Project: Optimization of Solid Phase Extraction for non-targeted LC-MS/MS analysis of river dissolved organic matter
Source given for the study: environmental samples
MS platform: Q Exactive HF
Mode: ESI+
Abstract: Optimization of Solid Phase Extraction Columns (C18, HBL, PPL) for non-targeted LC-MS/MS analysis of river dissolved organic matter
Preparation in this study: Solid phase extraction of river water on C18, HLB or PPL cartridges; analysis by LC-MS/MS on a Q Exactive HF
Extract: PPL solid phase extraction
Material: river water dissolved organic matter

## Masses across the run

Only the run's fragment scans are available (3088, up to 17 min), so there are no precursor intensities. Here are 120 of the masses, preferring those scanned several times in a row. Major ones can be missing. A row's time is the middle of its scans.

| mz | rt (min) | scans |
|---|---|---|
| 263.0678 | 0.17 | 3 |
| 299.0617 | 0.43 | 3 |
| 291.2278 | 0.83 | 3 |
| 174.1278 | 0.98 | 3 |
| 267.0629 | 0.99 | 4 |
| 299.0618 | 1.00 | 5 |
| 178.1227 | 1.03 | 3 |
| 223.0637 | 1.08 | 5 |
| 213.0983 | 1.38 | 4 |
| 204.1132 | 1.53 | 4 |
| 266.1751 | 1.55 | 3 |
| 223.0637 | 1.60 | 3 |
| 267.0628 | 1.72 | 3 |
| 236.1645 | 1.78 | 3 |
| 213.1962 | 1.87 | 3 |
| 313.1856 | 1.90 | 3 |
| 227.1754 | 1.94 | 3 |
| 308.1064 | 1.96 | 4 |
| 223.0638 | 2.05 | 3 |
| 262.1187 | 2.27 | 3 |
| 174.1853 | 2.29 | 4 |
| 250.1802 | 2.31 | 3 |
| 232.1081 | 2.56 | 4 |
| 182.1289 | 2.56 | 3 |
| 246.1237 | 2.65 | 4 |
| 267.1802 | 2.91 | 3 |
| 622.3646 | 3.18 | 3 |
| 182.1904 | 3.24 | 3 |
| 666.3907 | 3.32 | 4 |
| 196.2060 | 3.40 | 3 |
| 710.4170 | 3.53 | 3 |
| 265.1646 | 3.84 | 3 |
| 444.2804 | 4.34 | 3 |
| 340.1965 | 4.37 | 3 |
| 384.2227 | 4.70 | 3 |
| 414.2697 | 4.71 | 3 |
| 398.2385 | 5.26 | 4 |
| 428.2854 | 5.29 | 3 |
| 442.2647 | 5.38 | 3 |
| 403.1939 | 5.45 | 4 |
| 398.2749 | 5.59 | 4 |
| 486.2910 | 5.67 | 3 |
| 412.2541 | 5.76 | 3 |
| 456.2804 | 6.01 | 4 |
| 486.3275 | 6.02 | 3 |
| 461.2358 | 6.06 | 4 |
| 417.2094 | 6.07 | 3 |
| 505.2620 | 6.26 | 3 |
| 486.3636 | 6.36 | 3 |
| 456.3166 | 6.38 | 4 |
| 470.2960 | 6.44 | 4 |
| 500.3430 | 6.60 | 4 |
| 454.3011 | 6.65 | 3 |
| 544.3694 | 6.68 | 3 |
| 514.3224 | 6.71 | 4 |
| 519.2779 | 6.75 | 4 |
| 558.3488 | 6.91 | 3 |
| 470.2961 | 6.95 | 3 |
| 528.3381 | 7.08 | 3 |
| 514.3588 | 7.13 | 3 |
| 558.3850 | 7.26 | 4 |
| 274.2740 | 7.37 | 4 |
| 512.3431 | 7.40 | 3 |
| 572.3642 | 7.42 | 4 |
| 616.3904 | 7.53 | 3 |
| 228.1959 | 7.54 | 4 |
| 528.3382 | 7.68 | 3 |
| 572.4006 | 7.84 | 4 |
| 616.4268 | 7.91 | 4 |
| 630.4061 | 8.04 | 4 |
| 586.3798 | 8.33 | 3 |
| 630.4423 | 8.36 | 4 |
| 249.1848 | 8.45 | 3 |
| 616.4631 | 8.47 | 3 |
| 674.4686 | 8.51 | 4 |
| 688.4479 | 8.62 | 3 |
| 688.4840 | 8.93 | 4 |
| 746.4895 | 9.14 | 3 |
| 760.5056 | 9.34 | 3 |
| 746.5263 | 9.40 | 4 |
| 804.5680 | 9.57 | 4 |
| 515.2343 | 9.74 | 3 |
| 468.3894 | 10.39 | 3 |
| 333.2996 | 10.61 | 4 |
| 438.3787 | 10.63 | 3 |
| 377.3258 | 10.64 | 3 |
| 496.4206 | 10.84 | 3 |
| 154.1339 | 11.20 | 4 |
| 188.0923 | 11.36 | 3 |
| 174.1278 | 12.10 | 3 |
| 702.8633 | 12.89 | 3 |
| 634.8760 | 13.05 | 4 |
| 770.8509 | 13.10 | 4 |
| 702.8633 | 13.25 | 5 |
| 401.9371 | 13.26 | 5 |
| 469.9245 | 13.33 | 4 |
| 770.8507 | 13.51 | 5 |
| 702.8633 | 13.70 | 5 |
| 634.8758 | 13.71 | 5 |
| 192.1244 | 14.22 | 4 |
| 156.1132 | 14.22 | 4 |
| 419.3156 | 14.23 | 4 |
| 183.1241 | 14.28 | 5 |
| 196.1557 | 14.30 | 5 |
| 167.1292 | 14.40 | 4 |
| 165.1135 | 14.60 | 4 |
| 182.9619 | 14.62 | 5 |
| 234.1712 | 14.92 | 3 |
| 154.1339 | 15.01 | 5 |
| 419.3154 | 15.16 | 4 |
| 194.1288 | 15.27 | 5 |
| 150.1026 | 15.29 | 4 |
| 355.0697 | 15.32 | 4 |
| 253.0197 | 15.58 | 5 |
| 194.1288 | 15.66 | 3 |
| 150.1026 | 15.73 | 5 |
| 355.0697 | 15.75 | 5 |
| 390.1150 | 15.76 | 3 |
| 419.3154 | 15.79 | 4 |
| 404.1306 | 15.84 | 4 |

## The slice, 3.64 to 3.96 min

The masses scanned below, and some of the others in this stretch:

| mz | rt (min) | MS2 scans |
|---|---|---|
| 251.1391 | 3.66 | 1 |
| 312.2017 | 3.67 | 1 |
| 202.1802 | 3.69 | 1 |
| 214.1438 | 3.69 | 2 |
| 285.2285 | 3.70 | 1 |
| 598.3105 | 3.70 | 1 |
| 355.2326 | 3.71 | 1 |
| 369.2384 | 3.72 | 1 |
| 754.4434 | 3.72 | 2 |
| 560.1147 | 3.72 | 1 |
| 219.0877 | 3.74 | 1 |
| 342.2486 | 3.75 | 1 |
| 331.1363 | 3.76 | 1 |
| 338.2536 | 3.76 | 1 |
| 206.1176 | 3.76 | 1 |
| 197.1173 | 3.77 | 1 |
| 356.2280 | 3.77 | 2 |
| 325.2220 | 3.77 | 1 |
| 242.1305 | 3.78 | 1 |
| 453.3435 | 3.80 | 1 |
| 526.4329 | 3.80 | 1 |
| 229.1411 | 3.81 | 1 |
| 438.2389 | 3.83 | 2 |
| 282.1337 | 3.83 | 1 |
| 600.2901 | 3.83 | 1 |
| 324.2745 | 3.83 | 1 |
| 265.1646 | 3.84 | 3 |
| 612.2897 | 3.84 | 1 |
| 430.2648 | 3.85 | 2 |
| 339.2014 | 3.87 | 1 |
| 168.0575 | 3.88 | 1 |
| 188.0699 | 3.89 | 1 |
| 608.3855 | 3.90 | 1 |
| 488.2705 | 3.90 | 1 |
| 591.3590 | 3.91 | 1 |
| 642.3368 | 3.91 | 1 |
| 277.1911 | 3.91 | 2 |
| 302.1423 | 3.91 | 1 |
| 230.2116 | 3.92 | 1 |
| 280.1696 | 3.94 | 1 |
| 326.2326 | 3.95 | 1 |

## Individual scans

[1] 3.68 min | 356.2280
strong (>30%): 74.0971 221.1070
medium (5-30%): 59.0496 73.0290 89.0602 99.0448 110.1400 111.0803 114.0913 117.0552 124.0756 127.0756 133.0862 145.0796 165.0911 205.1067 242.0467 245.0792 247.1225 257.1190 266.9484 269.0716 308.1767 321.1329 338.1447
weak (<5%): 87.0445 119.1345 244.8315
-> Ion formula C15H34NO8+; adduct and structure open. A better scan would help confirm this.
Annotated peaks: 165.0911: C10H13O2+ | 133.0862: C6H13O3+ | 127.0756: C7H11O2+ | 117.0552: C5H9O3+ | 111.0803: C7H11O+ | 99.0448: C5H7O2+ | 89.0602: C4H9O2+ | 87.0445: C4H7O2+ | 73.0290: C3H5O2+ | 59.0496: C3H7O+

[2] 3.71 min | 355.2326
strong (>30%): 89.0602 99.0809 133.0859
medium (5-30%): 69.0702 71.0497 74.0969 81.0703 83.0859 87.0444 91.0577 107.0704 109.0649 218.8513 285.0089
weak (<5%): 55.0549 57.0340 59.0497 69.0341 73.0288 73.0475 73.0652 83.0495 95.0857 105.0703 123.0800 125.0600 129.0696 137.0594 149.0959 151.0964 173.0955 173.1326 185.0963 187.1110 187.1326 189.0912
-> Ion C16H35O8+, likely [M+H]+ of C16H34O8; structure open. Likely class: Organooxygen compounds.
Ranked candidates for C16H34O8 [M+H]+: CCC(CO)(COCCOCCO)COCCOCCOCCO (in silico), p=0.11 | OCCOCCOCCOCCCCOCCOCCOCCO, p=0.05 | none of these, p=0.84
Annotated peaks: 189.0912: C12H13O2+ | 187.1326: C10H19O3+ | 151.0964: C6H15O4+ | 149.0959: C10H13O+ | 133.0859: C6H13O3+ | 109.0649: C7H9O+ | 107.0704: C4H11O3+ | 105.0703: C8H9+ | 99.0809: C6H11O+ | 89.0602: C4H9O2+ | 87.0444: C4H7O2+ | 83.0859: C6H11+ | 83.0495: C5H7O+ | 81.0703: C6H9+ | 71.0497: C4H7O+ | 69.0702: C5H9+ | 59.0497: C3H7O+ | 57.0340: C3H5O+

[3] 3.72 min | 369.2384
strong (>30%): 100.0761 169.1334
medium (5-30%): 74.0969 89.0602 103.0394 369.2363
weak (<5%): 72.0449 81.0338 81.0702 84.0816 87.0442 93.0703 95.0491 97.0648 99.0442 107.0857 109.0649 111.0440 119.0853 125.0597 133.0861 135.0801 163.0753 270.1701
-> Tentative composition C19H33N2O5+.
Annotated peaks: 369.2363: C19H33N2O5+ precursor | 169.1334: C9H17N2O+ | 111.0440: C6H7O2+ | 103.0394: C4H7O3+ | 100.0761: C5H10NO+ | 95.0491: C6H7O+ | 87.0442: C4H7O2+ | 74.0969: C4H12N+ | 72.0449: C3H6NO+

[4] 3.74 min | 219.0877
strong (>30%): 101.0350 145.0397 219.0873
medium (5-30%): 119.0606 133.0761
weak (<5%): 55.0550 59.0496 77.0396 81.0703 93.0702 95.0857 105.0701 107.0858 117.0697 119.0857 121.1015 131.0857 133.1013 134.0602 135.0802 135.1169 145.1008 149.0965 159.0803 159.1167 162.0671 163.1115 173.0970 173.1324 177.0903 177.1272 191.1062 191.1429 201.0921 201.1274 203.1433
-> Ion C10H11N4O2+, likely [M+H]+ of C10H10N4O2; structure open.
Ranked candidates for C10H10N4O2 [M+H]+: COc1nc(Nc2ccccc2)[nH]c(=O)n1 (in silico), p=0.10 | 4-methoxy-6-phenoxy-1,3,5-triazin-2-amine, COc1nc(N)nc(Oc2ccccc2)n1, p=0.04 | none of these, p=0.86
Annotated peaks: 219.0873: C10H11N4O2+ precursor | 162.0671: C8H8N3O+ (C2H3NO lost) | 145.0397: C8H5N2O+ (C2H6N2O lost) | 134.0602: C8H8NO+ (C2H3N3O lost) | 133.0761: C8H9N2+ (C2H2N2O2 lost) | 119.0606: C7H7N2+ | 107.0858: C8H11+ | 105.0701: C8H9+ | 101.0350: C3H5N2O2+ | 59.0496: C3H7O+

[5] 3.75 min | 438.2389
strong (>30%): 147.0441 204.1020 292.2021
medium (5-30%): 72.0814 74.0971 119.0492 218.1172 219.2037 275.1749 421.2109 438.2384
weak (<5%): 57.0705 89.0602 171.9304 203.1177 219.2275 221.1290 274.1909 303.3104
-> Level 3: C25H31N3O4 | [M+H]+ | Dicoumaroyl Spermidine or isomer | O=C(C=Cc1ccc(O)cc1)NCCCCNCCCNC(=O)C=Cc1ccc(O)cc1.
Annotated peaks: 438.2384: C25H32N3O4+ precursor | 292.2021: C16H26N3O2+ | 275.1749: C16H23N2O2+ | 274.1909: C16H24N3O+ | 221.1290: C12H17N2O2+ | 204.1020: C12H14NO2+ | 203.1177: C12H15N2O+ | 147.0441: C9H7O2+ | 119.0492: C8H7O+ | 72.0814: C4H10N+

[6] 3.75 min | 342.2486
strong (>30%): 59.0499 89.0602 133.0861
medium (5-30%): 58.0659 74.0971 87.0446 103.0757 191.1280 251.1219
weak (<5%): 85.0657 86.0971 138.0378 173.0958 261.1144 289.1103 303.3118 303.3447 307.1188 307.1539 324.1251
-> Ion formula C15H36NO7+; adduct and structure open.
Annotated peaks: 133.0861: C6H13O3+ | 103.0757: C5H11O2+ | 89.0602: C4H9O2+ | 87.0446: C4H7O2+ | 59.0499: C3H7O+

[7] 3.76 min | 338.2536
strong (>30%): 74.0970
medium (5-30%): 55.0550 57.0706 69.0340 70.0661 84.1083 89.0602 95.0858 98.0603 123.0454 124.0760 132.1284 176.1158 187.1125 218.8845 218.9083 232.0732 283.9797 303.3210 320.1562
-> By mass alone: 124.0760 C7H10NO+, 98.0603 C5H8NO+, 95.0858 C7H11+, 89.0602 C4H9O2+, 74.0970 C4H12N+, 69.0340 C4H5O+. Formula candidates: C16H36NO6+ 0.30.

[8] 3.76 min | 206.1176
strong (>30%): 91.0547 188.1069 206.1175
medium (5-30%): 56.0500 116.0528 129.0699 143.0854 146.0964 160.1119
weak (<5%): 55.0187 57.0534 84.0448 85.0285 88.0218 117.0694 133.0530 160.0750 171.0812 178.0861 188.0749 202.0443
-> Ion formula C12H16NO2+; adduct and structure open.
Annotated peaks: 206.1175: C12H16NO2+ precursor | 188.1069: C12H14NO+ (H2O lost) | 178.0861: C10H12NO2+ (C2H4 lost) | 171.0812: C12H11O+ (H2O + NH3 lost) | 160.1119: C11H14N+ (CH2O2 lost) | 160.0750: C10H10NO+ (C2H6O lost) | 146.0964: C10H12N+ (C2H4O2 lost) | 143.0854: C11H11+ (CH5NO2 lost) | 129.0699: C10H9+ (C2H7NO2 lost) | 117.0694: C9H9+ (C3H7NO2 lost) | 91.0547: C7H7+ | 85.0285: C4H5O2+ | 84.0448: C4H6NO+ | 56.0500: C3H6N+ | 55.0187: C3H3O+

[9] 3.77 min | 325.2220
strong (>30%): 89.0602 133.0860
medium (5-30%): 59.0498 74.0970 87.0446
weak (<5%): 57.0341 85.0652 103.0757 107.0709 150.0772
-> Ion C15H33O7+, likely [M+H]+ of C15H32O7; structure open.
Ranked candidates for C15H32O7 [M+H]+: OCCCOCCCOCCCOCCOCCOCCO (in silico), p=0.13 | CC(O)COC(C)COC(C)COCCOCCOCCO (in silico), p=0.07 | none of these, p=0.80
Annotated peaks: 133.0860: C6H13O3+ | 89.0602: C4H9O2+ | 87.0446: C4H7O2+ | 59.0498: C3H7O+

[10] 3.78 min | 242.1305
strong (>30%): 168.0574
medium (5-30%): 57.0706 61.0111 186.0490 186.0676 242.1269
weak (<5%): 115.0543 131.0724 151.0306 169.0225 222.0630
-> Tentatively threo-Dihydrobupropion, CC(NC(C)(C)C)C(O)c1cccc(Cl)c1 (C13H20ClNO, [M+H]+).
Ranked candidates for C13H20ClNO [M+H]+: threo-Dihydrobupropion, CC(NC(C)(C)C)C(O)c1cccc(Cl)c1, p=0.68 | none of these, p=0.32
Annotated peaks: 186.0676: C9H13ClNO+ (C4H8 lost) | 168.0574: C9H11ClN+ (C4H10O lost) | 57.0706: C4H9+

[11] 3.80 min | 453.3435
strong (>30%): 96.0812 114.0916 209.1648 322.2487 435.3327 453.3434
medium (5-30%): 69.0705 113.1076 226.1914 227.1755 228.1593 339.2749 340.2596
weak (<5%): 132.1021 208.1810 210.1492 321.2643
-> Ion formula C24H45N4O4+; adduct and structure open. Likely class: Lactams.
Annotated peaks: 453.3434: C24H45N4O4+ precursor | 435.3327: C24H43N4O3+ (H2O lost) | 340.2596: C18H34N3O3+ | 322.2487: C18H32N3O2+ | 228.1593: C12H22NO3+ | 227.1755: C12H23N2O2+ | 226.1914: C12H24N3O+ | 209.1648: C12H21N2O+ | 208.1810: C12H22N3+ | 114.0916: C6H12NO+ | 113.1076: C6H13N2+ | 96.0812: C6H10N+ | 69.0705: C5H9+

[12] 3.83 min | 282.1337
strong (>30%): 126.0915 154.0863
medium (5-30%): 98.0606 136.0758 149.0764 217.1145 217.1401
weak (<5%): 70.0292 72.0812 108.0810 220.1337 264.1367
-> Ion formula C14H20NO5+; adduct and structure open.
Annotated peaks: 154.0863: C8H12NO2+ | 136.0758: C8H10NO+ | 126.0915: C7H12NO+ | 108.0810: C7H10N+ | 98.0606: C5H8NO+ | 70.0292: C3H4NO+

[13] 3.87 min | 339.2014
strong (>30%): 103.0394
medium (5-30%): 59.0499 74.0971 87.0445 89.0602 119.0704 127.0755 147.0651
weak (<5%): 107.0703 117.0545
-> Ion C15H31O8+, likely [M+H]+ of C15H30O8; structure open.
Annotated peaks: 147.0651: C6H11O4+ | 127.0755: C7H11O2+ | 119.0704: C5H11O3+ | 103.0394: C4H7O3+ | 89.0602: C4H9O2+ | 87.0445: C4H7O2+ | 59.0499: C3H7O+

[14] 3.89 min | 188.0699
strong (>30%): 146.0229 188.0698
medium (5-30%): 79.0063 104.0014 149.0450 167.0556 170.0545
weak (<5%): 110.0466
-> Deethylatrazine, C6H10ClN5, [M+H]+, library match (level 2). SMILES CC(C)Nc1nc(N)nc(Cl)n1 No standard was run, so an isomer is possible.

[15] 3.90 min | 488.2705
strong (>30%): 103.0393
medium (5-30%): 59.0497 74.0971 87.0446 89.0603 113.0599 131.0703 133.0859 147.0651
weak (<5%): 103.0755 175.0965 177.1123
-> Ion C20H42NO12+, likely [M+NH4]+ of C20H38O12; structure open. Likely class: Carboxylic acids and derivatives.
Ranked candidates for C20H38O12 [M+NH4]+: CCOC(=O)COCCOCCOCCOCCOCCOCCOCCOCC(=O)O (in silico), p=0.15 | COC(=O)CCOCCOCCOCCOCCOCCOCCOCCOCC(=O)O, p=0.13 | COC(=O)COCCOCCOCCOCCOCCOCCOCCOCC(=O)OC, p=0.04 | CC(=O)OCCOCCOCCOCCOCCOCCOCCOCCOCC(=O)O, p=0.03 | none of these, p=0.65
Annotated peaks: 147.0651: C6H11O4+ | 133.0859: C6H13O3+ | 131.0703: C6H11O3+ | 113.0599: C6H9O2+ | 103.0755: C5H11O2+ | 103.0393: C4H7O3+ | 89.0603: C4H9O2+ | 87.0446: C4H7O2+ | 59.0497: C3H7O+

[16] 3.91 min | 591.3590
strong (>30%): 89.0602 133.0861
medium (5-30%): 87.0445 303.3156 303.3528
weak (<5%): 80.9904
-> HO-PEG13-OH, OCCOCCOCCOCCOCCOCCOCCOCCOCCOCCOCCOCCOCCO; C26H54O14, [M+H]+. No standard was run. Likely class: Organooxygen compounds.
Ranked candidates for C26H54O14 [M+H]+: HO-PEG13-OH, OCCOCCOCCOCCOCCOCCOCCOCCOCCOCCOCCOCCOCCO, p=0.95 | none of these, p=0.05
Annotated peaks: 133.0861: C6H13O3+ from *CCOCCOCCO | 89.0602: C4H9O2+ from *CCOCCO | 87.0445: C4H7O2+

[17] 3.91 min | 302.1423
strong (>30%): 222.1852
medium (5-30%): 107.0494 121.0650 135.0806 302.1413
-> Putatively Tapentadol O-sulfate (C14H23NO4S, [M+H]+): CCC(c1cccc(OS(=O)(=O)O)c1)C(C)CN(C)C.
Annotated peaks: 302.1413: C14H24NO4S+ precursor | 222.1852: C14H24NO+ from *Oc1cccc(C(CC)C(C)CN(C)C)c1 | 135.0806: C9H11O+ | 121.0650: C8H9O+ | 107.0494: C7H7O+

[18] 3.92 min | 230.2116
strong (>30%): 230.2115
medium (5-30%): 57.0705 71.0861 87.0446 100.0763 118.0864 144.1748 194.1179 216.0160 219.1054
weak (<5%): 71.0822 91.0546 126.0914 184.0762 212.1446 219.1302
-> Ion C13H28NO2+, likely [M+H]+ of C13H27NO2; structure open.
Annotated peaks: 230.2115: C13H28NO2+ precursor | 144.1748: C9H22N+ (C4H6O2 lost) | 126.0914: C7H12NO+ | 118.0864: C5H12NO2+ | 100.0763: C5H10NO+ | 91.0546: C7H7+ | 87.0446: C4H7O2+ | 71.0861: C5H11+ | 57.0705: C4H9+

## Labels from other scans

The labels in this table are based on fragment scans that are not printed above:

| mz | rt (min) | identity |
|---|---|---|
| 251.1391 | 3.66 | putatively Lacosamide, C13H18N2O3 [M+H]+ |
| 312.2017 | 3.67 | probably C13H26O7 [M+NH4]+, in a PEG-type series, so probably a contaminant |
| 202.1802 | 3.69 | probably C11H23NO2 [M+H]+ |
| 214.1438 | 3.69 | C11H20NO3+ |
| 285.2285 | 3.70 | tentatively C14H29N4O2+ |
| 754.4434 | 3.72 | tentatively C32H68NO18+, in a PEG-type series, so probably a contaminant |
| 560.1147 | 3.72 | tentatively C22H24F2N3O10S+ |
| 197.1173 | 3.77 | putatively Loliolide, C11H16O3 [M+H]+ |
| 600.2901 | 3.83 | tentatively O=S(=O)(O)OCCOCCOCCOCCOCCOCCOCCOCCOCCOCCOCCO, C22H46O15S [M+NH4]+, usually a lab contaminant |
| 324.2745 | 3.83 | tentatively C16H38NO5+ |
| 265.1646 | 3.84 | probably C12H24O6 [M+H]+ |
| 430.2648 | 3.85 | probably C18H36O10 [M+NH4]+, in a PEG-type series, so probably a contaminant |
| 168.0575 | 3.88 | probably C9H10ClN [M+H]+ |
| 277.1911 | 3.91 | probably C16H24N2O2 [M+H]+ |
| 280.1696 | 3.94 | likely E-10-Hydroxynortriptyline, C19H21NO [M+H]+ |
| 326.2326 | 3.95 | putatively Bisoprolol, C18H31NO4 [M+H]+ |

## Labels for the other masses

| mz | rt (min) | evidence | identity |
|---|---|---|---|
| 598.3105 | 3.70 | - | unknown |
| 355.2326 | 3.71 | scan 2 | probably C16H34O8 [M+H]+ |
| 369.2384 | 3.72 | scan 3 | tentatively C19H33N2O5+ |
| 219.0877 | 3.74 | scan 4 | probably C10H10N4O2 [M+H]+ |
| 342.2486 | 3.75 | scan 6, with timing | probably [M+NH4]+ of the molecule that gives 325.2220 (C15H32O7) |
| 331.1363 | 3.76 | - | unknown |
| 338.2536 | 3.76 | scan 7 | unknown |
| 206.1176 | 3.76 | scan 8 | C12H16NO2+ |
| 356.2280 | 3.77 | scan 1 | probably C15H34NO8+, in a PEG-type series, so probably a contaminant |
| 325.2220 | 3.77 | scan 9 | probably C15H32O7 [M+H]+ |
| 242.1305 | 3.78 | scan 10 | tentatively threo-Dihydrobupropion, C13H20ClNO [M+H]+ |
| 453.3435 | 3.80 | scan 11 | C24H45N4O4+ |
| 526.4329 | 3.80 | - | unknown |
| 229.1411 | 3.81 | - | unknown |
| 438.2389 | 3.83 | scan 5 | tentatively Dicoumaroyl Spermidine or an isomer, C25H31N3O4 [M+H]+ |
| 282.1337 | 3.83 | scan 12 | C14H20NO5+ |
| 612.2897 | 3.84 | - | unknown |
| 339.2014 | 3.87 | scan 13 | probably C15H30O8 [M+H]+ |
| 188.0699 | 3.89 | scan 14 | putatively Deethylatrazine, C6H10ClN5 [M+H]+ |
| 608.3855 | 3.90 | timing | probably [M+NH4]+ of the molecule that gives 591.3590 (HO-PEG13-OH), usually a lab contaminant |
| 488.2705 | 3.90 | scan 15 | probably C20H38O12 [M+NH4]+ |
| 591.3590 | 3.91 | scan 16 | HO-PEG13-OH, C26H54O14 [M+H]+, usually a lab contaminant |
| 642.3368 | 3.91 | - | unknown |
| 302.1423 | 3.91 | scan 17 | putatively Tapentadol O-sulfate, C14H23NO4S [M+H]+ |
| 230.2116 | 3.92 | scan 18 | probably C13H27NO2 [M+H]+ |

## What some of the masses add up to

- At 3.77 min, 2 masses probably come from one molecule, C15H32O7: 325.2220 [M+H]+ and 342.2486 [M+NH4]+.
- At 3.91 min, 2 masses probably come from one molecule, HO-PEG13-OH (C26H54O14), usually a lab contaminant: 591.3590 [M+H]+ and 608.3855 [M+NH4]+.